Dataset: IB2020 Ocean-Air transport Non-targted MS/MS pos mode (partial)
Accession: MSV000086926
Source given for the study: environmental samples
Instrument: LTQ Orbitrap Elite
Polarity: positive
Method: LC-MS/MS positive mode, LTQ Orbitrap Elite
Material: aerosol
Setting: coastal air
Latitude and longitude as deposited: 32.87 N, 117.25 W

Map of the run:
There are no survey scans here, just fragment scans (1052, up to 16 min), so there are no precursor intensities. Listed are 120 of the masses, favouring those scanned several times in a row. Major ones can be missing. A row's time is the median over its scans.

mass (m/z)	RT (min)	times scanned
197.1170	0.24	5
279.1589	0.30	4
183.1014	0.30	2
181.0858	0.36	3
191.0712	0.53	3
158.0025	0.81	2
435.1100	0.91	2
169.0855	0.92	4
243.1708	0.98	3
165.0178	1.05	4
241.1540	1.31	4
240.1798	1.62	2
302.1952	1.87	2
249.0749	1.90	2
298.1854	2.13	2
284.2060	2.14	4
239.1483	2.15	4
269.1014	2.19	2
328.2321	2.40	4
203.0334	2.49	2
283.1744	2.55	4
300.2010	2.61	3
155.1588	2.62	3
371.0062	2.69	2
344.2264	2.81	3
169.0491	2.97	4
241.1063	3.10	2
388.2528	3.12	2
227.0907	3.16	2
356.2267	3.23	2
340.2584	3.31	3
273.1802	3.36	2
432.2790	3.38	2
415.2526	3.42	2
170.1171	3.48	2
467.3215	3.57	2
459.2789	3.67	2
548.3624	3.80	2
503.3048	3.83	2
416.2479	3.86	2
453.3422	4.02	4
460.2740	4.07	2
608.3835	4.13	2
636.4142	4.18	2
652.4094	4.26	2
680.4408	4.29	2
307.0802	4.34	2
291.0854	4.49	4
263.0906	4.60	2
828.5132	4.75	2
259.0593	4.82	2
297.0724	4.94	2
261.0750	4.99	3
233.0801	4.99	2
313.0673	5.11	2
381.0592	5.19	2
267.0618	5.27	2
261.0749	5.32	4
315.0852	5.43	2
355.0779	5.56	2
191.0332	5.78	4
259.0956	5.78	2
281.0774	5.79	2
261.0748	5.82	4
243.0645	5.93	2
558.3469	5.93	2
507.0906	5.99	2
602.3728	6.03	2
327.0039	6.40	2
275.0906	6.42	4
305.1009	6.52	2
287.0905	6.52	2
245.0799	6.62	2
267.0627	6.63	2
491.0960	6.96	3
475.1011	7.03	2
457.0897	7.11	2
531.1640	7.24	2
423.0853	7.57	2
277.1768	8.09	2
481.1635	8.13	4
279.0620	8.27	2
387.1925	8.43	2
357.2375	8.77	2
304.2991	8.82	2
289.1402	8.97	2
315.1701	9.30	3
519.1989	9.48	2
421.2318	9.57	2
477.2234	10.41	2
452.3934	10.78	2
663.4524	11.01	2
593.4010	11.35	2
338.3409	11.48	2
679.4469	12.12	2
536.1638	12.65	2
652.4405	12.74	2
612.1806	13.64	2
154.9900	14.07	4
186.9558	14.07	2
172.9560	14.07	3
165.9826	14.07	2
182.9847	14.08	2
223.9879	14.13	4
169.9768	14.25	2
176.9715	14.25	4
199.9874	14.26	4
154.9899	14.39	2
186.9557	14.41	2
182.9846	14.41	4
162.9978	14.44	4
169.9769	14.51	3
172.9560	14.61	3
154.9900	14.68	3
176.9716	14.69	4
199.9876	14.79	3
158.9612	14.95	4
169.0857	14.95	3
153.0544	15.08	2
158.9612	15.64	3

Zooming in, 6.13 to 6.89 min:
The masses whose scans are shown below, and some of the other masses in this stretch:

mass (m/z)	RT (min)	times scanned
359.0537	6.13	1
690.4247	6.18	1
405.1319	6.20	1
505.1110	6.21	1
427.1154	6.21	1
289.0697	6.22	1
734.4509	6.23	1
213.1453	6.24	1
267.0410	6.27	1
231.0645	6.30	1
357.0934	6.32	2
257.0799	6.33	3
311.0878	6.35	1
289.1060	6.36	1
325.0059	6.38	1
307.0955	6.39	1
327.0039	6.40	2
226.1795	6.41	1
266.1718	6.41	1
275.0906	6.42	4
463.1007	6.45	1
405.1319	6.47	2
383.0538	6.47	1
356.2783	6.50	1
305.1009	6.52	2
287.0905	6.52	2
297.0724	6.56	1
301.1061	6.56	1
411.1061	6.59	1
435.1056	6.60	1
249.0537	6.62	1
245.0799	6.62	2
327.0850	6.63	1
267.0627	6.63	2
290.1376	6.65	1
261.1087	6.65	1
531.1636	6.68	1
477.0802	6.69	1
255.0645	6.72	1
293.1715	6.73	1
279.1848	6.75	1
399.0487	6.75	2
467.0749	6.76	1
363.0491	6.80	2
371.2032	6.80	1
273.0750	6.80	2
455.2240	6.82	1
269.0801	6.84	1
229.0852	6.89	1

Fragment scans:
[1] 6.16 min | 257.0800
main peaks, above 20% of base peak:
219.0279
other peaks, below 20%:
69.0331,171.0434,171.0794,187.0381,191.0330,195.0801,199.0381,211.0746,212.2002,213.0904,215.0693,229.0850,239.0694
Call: Ion formula C15H13O4+; adduct and structure open.

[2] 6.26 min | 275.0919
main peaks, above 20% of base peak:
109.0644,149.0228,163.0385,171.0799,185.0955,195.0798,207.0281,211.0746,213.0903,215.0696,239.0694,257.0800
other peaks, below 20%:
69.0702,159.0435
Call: Likely formula C15H14O5 ([M+H]+, ion C15H15O5+). Estimated probability 0.78.
Fragment ions:
69.0702 = C5H9+
109.0644 = C7H9O+
149.0228 = C8H5O3+
159.0435 = C10H7O2+
163.0385 = C9H7O3+
171.0799 = C12H11O+
185.0955 = C13H13O+ (C2H2O4 lost)
195.0798 = C14H11O+ (CH4O4 lost)
207.0281 = C10H7O5+ (C5H8 lost)
211.0746 = C14H11O2+ (CH2O2 + H2O lost)
213.0903 = C14H13O2+ (CH2O3 lost)
215.0696 = C13H11O3+ (C2H4O2 lost)
239.0694 = C15H11O3+ (2 H2O lost)
257.0800 = C15H13O4+ (H2O lost)

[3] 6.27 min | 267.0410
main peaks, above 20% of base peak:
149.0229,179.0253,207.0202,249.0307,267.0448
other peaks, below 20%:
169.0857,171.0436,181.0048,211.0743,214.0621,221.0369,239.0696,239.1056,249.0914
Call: Neutral losses: H2O to 249.0307, C2H4O2 to 207.0202. Tentative formulas, best first: C12H12O5P+, score 0.69; C13H12ClO4+, score 0.17; C14H12KO3+, score 0.13. The first would be C12H11O5P as [M+H]+. Assuming C12H12O5P+: peaks explained: 249.0307 C12H10O4P+, 207.0202 C10H8O3P+, 181.0048 C8H6O3P+, 171.0436 C11H7O2+.

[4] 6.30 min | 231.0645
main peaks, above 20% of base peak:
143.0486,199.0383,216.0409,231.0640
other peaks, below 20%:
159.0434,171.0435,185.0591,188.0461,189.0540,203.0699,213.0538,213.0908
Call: Ion formula C13H11O4+; adduct and structure open. Estimated probability 1.00.
Fragment ions:
143.0486 = C10H7O+ (C3H4O3 lost)
159.0434 = C10H7O2+ (C3H4O2 lost)
171.0435 = C11H7O2+ (C2H4O2 lost)
188.0461 = C11H8O3+•
189.0540 = C11H9O3+ (C2H2O lost)
199.0383 = C12H7O3+ (CH4O lost)
203.0699 = C12H11O3+ (CO lost)
213.0538 = C13H9O3+ (H2O lost)
216.0409 = C12H8O4+•
231.0640 = C13H11O4+ (precursor)

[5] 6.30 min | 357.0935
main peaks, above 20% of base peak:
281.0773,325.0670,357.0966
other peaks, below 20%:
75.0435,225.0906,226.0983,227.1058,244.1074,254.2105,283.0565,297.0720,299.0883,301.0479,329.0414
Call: Neutral losses: CH4O to 325.0670, C2H4O2 to 297.0720. Tentative formulas, best first: C17H18NaO7+, score 0.57. The first would be C17H18O7 as [M+Na]+. Assuming C17H18NaO7+: assigned product ions: 325.0670 C16H14NaO6+, 299.0883 C15H16NaO5+, 297.0720 C15H14NaO5+, 283.0565 C14H12NaO5+, 281.0773 C15H14NaO4+, 227.1058 C15H15O2+, 225.0906 C15H13O2+, 75.0435 C3H7O2+.

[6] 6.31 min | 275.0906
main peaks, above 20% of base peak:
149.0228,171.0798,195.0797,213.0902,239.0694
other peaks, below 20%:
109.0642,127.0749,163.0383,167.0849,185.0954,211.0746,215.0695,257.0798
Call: Likely formula C15H14O5 ([M+H]+, ion C15H15O5+). Estimated probability 0.81.
Fragment ions:
109.0642 = C7H9O+
149.0228 = C8H5O3+
171.0798 = C12H11O+
185.0954 = C13H13O+ (C2H2O4 lost)
195.0797 = C14H11O+ (CH4O4 lost)
211.0746 = C14H11O2+ (CH2O2 + H2O lost)
213.0902 = C14H13O2+ (CH2O3 lost)
239.0694 = C15H11O3+ (2 H2O lost)
257.0798 = C15H13O4+ (H2O lost)

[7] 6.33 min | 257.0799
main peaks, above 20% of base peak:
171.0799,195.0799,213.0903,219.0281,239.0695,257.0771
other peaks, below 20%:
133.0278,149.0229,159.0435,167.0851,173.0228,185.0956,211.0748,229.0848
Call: Ion formula C15H13O4+; adduct and structure open. Estimated probability 1.00.
Fragment ions:
149.0229 = C8H5O3+
159.0435 = C10H7O2+ (C5H6O2 lost)
167.0851 = C13H11+ (C2H2O4 lost)
171.0799 = C12H11O+ (C3H2O3 lost)
185.0956 = C13H13O+ (C2O3 lost)
195.0799 = C14H11O+ (CH2O3 lost)
211.0748 = C14H11O2+ (CH2O2 lost)
213.0903 = C14H13O2+ (CO2 lost)
229.0848 = C14H13O3+ (CO lost)
239.0695 = C15H11O3+ (H2O lost)
257.0771 = C15H13O4+ (precursor)

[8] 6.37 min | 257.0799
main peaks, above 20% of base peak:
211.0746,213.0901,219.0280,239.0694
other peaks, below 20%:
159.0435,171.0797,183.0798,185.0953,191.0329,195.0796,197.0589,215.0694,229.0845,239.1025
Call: Ion formula C15H13O4+; adduct and structure open. Estimated probability 1.00.
Fragment ions:
159.0435 = C10H7O2+ (C5H6O2 lost)
171.0797 = C12H11O+ (C3H2O3 lost)
183.0798 = C13H11O+ (C2H2O3 lost)
185.0953 = C13H13O+ (C2O3 lost)
191.0329 = C10H7O4+ (C5H6 lost)
195.0796 = C14H11O+ (CH2O3 lost)
197.0589 = C13H9O2+ (C2H4O2 lost)
211.0746 = C14H11O2+ (CH2O2 lost)
213.0901 = C14H13O2+ (CO2 lost)
215.0694 = C13H11O3+ (C2H2O lost)
229.0845 = C14H13O3+ (CO lost)
239.0694 = C15H11O3+ (H2O lost)

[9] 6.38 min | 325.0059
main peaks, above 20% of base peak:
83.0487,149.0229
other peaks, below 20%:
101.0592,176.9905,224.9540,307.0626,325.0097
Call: Small ions: 83.0487 C5H7O+. Tentative formulas, best first: C14H14BrO4+, score 0.41.

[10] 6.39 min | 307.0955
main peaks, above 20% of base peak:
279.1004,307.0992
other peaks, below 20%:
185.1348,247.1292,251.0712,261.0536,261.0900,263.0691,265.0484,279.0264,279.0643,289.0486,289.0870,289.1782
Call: Neutral losses: CO to 279.1004, C2H4 to 279.0643, C3H6 to 265.0484. Tentative formulas, best first: C19H15O4+, score 0.91. Assuming C19H15O4+: assigned product ions: 279.1004 C18H15O3+, 279.0643 C17H11O4+, 265.0484 C16H9O4+, 263.0691 C17H11O3+, 261.0900 C18H13O2+, 261.0536 C17H9O3+.

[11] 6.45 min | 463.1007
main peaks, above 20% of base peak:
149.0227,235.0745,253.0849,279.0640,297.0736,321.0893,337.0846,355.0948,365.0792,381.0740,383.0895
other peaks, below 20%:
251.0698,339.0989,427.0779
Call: Ion formula C25H19O9+; adduct and structure open. Estimated probability 0.99.
Fragment ions:
149.0227 = C8H5O3+
235.0745 = C16H11O2+
251.0698 = C16H11O3+
253.0849 = C16H13O3+
279.0640 = C17H11O4+
297.0736 = C17H13O5+
321.0893 = C23H13O2+
337.0846 = C23H13O3+
355.0948 = C23H15O4+
365.0792 = C24H13O4+
381.0740 = C24H13O5+
383.0895 = C24H15O5+ (CH4O4 lost)

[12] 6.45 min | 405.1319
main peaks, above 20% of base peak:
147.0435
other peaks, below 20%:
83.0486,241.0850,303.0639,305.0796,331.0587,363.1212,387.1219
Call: Ion formula C24H21O6+; adduct and structure open. Estimated probability 0.97.
Fragment ions:
83.0486 = C5H7O+
147.0435 = C9H7O2+
303.0639 = C19H11O4+
305.0796 = C19H13O4+
387.1219 = C24H19O5+ (H2O lost)

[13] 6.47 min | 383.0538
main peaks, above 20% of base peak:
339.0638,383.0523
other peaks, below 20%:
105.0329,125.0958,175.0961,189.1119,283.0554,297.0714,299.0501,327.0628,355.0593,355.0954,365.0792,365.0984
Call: Neutral losses: CO to 355.0593, CO2 to 339.0638.

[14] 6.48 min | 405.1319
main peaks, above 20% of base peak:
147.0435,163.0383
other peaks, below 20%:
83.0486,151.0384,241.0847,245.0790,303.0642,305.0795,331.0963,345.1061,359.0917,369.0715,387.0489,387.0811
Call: Tentative composition C24H21O6+. Estimated probability 0.84.
Fragment ions:
83.0486 = C5H7O+
147.0435 = C9H7O2+
151.0384 = C8H7O3+
163.0383 = C9H7O3+
241.0847 = C15H13O3+
245.0790 = C14H13O4+
303.0642 = C19H11O4+
305.0795 = C19H13O4+

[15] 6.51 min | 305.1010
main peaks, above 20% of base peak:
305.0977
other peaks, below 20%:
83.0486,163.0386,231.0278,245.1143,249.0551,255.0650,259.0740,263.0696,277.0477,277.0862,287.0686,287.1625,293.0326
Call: Tentative composition C16H17O6+.

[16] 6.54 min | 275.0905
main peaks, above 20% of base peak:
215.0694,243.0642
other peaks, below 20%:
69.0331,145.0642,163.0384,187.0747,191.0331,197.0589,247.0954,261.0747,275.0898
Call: Ion formula C15H15O5+; adduct and structure open. Estimated probability 1.00.
Fragment ions:
69.0331 = C4H5O+
163.0384 = C9H7O3+
187.0747 = C12H11O2+ (C3H4O3 lost)
197.0589 = C13H9O2+ (C2H6O3 lost)
215.0694 = C13H11O3+ (C2H4O2 lost)
243.0642 = C14H11O4+ (CH4O lost)
247.0954 = C14H15O4+ (CO lost)
275.0898 = C15H15O5+ (precursor)

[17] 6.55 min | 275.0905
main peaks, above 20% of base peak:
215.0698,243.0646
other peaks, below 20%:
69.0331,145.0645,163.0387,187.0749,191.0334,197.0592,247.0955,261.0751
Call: Ion formula C15H15O5+; adduct and structure open. Estimated probability 1.00.
Fragment ions:
69.0331 = C4H5O+
163.0387 = C9H7O3+
187.0749 = C12H11O2+ (C3H4O3 lost)
197.0592 = C13H9O2+ (C2H6O3 lost)
215.0698 = C13H11O3+ (C2H4O2 lost)
243.0646 = C14H11O4+ (CH4O lost)
247.0955 = C14H15O4+ (CO lost)

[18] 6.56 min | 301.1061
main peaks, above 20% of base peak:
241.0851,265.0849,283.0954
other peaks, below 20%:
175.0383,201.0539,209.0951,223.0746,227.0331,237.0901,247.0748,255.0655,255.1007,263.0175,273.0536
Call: Ion formula C17H17O5+; adduct and structure open. Estimated probability 0.99.
Structure candidates for C17H16O5 [M+H]+, most likely first:
O=C(O)C=Cc1ccc(O)c(O)c1CCc1ccc(O)cc1 0.06
O=C1CC(c2ccc(O)c(O)c2)C(Cc2ccc(O)cc2)O1 (in silico) 0.04
none of these 0.90
Fragment ions:
175.0383 = C10H7O3+
201.0539 = C12H9O3+
223.0746 = C15H11O2+ (C2H6O3 lost)
227.0331 = C13H7O4+ (C4H10O lost)
237.0901 = C16H13O2+ (CH2O2 + H2O lost)
241.0851 = C15H13O3+ (C2H4O2 lost)
247.0748 = C17H11O2+ (3 H2O lost)
255.1007 = C16H15O3+ (CH2O2 lost)
265.0849 = C17H13O3+ (2 H2O lost)
283.0954 = C17H15O4+ (H2O lost)

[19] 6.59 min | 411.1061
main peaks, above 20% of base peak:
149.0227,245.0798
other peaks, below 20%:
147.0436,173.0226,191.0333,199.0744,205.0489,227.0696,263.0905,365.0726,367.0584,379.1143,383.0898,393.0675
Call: Likely formula C22H18O8 ([M+H]+, ion C22H19O8+). Estimated probability 0.85.
Fragment ions:
147.0436 = C9H7O2+
149.0227 = C8H5O3+
191.0333 = C10H7O4+
199.0744 = C13H11O2+
205.0489 = C11H9O4+
227.0696 = C14H11O3+
245.0798 = C14H13O4+
263.0905 = C14H15O5+

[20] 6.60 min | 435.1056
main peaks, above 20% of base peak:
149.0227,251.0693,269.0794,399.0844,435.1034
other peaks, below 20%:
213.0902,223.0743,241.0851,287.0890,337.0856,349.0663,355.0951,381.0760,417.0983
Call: Tentative composition C24H19O8+. Estimated probability 0.82.
Structure candidates for C24H18O8 [M+H]+, most likely first:
O=C(O)C(=O)c1ccc(OCc2ccc(COc3ccc(C(=O)C(=O)O)cc3)cc2)cc1 0.05
Knipholone, COc1cc(O)c(-c2c(C)cc(O)c3c2C(=O)c2cccc(O)c2C3=O)c(O)c1C(C)=O 0.05
none of these 0.90
Fragment ions:
149.0227 = C8H5O3+
213.0902 = C14H13O2+
223.0743 = C15H11O2+
241.0851 = C15H13O3+
251.0693 = C16H11O3+
269.0794 = C16H13O4+
337.0856 = C23H13O3+
355.0951 = C23H15O4+ (CH4O4 lost)
399.0844 = C24H15O6+ (2 H2O lost)
435.1034 = C24H19O8+ (precursor)

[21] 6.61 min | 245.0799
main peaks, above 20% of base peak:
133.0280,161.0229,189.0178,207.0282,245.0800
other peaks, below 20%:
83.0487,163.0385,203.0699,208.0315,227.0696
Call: Likely formula C14H12O4 ([M+H]+, ion C14H13O4+). Estimated probability 0.99. Likely class: Coumarins and derivatives.
Structure candidates for C14H12O4 [M+H]+, most likely first:
CC1(C)CC(=O)c2c(ccc3ccc(=O)oc23)O1 (in silico) 0.12
Graveolone, CC1(C)CC(=O)c2cc3ccc(=O)oc3cc2O1 0.06
2,2-dimethyl-3H-pyrano[2,3-f]chromene-4,8-dione, CC1(C)CC(=O)c2ccc3oc(=O)ccc3c2O1 0.04
none of these 0.78
Fragment ions:
83.0487 = C5H7O+
133.0280 = C8H5O2+
161.0229 = C9H5O3+ (C5H8O lost)
203.0699 = C12H11O3+ (C2H2O lost)
245.0800 = C14H13O4+ (precursor)

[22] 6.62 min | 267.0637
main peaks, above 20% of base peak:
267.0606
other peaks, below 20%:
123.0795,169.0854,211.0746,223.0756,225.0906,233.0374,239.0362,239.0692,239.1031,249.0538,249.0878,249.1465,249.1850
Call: Comes out with scan 21, and together they fit one molecule, C14H12O4, as [M+H]+ there and [M+Na]+ here. Going by this scan only: Neutral losses: H2O to 249.0538, CO to 239.0692. Tentative formulas, best first: C16H11O4+, score 0.80. The first would be C16H10O4 as [M+H]+. Assuming C16H11O4+: fragment formulas: 249.0538 C16H9O3+, 239.0692 C15H11O3+, 211.0746 C14H11O2+.

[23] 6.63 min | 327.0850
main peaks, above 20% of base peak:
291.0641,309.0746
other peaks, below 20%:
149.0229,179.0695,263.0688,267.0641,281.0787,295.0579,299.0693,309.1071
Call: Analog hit: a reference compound | CC1CC(=O)C2C(O)(C1)CC(O)C13OC21C(=O)c1cccc(O)c1C3O | [M+H-H2O]+ | delta -16.0313 | -CH4. (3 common, 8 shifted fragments) Ion formula C18H15O6+. Treat the relationship as a lead only.
Fragment ions:
149.0229 = C8H5O3+
179.0695 = C10H11O3+
263.0688 = C17H11O3+ (CH2O2 + H2O lost)
267.0641 = C16H11O4+ (C2H4O2 lost)
281.0787 = C17H13O4+ (CH2O2 lost)
291.0641 = C18H11O4+ (2 H2O lost)
309.0746 = C18H13O5+ (H2O lost)

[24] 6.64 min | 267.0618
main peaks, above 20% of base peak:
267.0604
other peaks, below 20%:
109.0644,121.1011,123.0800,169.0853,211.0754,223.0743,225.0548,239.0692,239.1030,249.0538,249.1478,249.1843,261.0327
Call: Comes out with scan 21, and the two masses fit one molecule, C14H12O4, as [M+H]+ there and [M+Na]+ here. The ion is then C14H12NaO4+.

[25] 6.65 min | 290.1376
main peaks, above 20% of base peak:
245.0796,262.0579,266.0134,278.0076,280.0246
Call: Tentative composition C16H20NO4+.

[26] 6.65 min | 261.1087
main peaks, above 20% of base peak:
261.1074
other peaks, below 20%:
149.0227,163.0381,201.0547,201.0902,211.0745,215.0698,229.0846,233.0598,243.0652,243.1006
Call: Ion formula C13H18NaO4+; adduct and structure open. This ion alone may not settle the call.

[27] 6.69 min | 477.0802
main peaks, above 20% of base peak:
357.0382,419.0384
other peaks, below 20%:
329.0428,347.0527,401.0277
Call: The ion is best explained as C25H17O10+.

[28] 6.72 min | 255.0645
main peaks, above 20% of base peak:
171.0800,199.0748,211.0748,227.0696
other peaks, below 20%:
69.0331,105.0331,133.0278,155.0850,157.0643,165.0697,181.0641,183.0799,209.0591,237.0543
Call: Ion formula C15H11O4+; adduct and structure open. Estimated probability 1.00.
Fragment ions:
69.0331 = C4H5O+
105.0331 = C7H5O+
133.0278 = C8H5O2+
155.0850 = C12H11+ (C3O4 lost)
157.0643 = C11H9O+ (C4H2O3 lost)
165.0697 = C13H9+ (C2H2O4 lost)
171.0800 = C12H11O+ (C3O3 lost)
181.0641 = C13H9O+ (C2H2O3 lost)
183.0799 = C13H11O+ (C2O3 lost)
199.0748 = C13H11O2+ (C2O2 lost)
209.0591 = C14H9O2+ (CH2O2 lost)
211.0748 = C14H11O2+ (CO2 lost)
227.0696 = C14H11O3+ (CO lost)
237.0543 = C15H9O3+ (H2O lost)

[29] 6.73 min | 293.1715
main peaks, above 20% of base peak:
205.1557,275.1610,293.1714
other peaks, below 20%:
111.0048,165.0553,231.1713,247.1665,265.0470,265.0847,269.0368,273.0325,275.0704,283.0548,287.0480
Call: Likely formula C15H26O4 ([M+Na]+, ion C15H26NaO4+). Estimated probability 0.82.
Fragment ions:
111.0048 = C3H4NaO3+
205.1557 = C12H22NaO+ (C3H4O3 lost)
231.1713 = C14H24NaO+ (CH2O3 lost)
247.1665 = C14H24NaO2+ (CH2O2 lost)
275.1610 = C15H24NaO3+ (H2O lost)
293.1714 = C15H26NaO4+ (precursor)

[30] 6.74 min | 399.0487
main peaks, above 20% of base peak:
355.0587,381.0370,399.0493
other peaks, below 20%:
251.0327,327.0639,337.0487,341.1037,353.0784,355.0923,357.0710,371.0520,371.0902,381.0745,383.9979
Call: Tentative composition C23H11O7+. Estimated probability 0.64.
Fragment ions:
327.0639 = C21H11O4+ (C2O3 lost)
399.0493 = C23H11O7+ (precursor)

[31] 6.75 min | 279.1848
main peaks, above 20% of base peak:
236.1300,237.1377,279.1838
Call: Likely formula C19H22N2 ([M+H]+, ion C19H23N2+). Estimated probability 0.90.
Structure candidates for C19H22N2 [M+H]+, most likely first:
CCN(c1ccc(-c2cc3ccccc3[nH]2)cc1)C(C)C (in silico) 0.10
none of these 0.90
Fragment ions:
236.1300 = C16H16N2+•
237.1377 = C16H17N2+ (C3H6 lost)
279.1838 = C19H23N2+ (precursor)

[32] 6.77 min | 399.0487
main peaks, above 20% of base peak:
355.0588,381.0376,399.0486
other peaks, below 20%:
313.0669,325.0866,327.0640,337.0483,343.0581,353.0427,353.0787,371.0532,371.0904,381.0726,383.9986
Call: Tentative composition C23H11O7+. Estimated probability 0.64.
Fragment ions:
327.0640 = C21H11O4+ (C2O3 lost)
399.0486 = C23H11O7+ (precursor)

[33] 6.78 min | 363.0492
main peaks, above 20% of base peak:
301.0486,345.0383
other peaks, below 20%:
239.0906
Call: Tentative composition C20H11O7+. Estimated probability 0.60.

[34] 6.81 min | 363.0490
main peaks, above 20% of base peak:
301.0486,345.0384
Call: Tentative composition C20H11O7+. Estimated probability 0.60.

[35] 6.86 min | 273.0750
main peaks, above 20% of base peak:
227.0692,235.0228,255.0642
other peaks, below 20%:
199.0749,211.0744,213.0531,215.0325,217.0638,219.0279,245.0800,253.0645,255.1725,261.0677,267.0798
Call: Neutral losses: H2O to 255.0642, CH2O2 to 227.0692.

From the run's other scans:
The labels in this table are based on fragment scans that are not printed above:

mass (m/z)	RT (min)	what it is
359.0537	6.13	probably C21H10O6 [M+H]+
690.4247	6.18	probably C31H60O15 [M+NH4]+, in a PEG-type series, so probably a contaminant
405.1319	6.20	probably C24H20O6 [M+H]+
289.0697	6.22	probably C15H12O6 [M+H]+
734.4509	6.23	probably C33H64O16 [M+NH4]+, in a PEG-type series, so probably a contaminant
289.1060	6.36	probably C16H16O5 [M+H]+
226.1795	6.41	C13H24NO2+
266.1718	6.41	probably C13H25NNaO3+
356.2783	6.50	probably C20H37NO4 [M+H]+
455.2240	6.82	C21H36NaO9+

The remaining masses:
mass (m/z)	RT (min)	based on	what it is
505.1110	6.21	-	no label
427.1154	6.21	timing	probably [M+Na]+ of the molecule that gives 405.1319 (C24H20O6)
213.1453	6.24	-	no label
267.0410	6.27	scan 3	no label
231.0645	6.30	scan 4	C13H11O4+
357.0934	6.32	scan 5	no label
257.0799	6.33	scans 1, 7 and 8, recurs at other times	probably C15H13O4+ (perhaps background, or a peak's tail)
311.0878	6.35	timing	probably [M+Na]+ of the molecule that gives 289.1060 (C16H16O5)
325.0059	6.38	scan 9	no label
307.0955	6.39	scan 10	no label
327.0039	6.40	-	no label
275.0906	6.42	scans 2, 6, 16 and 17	probably C15H14O5 [M+H]+
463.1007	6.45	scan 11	C25H19O9+
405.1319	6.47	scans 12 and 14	C24H21O6+
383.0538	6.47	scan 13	no label
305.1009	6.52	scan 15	tentatively C16H17O6+
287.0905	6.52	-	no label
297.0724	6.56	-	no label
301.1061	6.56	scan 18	C17H17O5+
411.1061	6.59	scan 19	probably C22H18O8 [M+H]+
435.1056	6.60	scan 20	tentatively C24H19O8+
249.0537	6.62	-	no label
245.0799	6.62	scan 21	probably C14H12O4 [M+H]+
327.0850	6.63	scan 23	C18H15O6+
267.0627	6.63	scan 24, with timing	probably [M+Na]+ of the molecule that gives 245.0799 (C14H12O4)
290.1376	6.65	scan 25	tentatively C16H20NO4+
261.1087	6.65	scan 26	probably C13H18NaO4+
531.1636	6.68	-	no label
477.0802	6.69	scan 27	C25H17O10+
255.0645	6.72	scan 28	C15H11O4+
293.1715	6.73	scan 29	probably C15H26O4 [M+Na]+
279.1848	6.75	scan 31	probably C19H22N2 [M+H]+
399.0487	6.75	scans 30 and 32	tentatively C23H11O7+
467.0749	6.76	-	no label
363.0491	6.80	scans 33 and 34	tentatively C20H11O7+
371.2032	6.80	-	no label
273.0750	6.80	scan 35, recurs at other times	no label (perhaps background, or a peak's tail)
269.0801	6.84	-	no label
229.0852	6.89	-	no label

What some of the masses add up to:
- At 6.20 min, 2 masses probably come from one molecule, C24H20O6: 405.1319 [M+H]+ and 427.1154 [M+Na]+.
- At 6.36 min, 2 masses probably come from one molecule, C16H16O5: 289.1060 [M+H]+ and 311.0878 [M+Na]+.
- At 6.62 min, 2 masses probably come from one molecule, C14H12O4: 245.0799 [M+H]+ and 267.0627 [M+Na]+.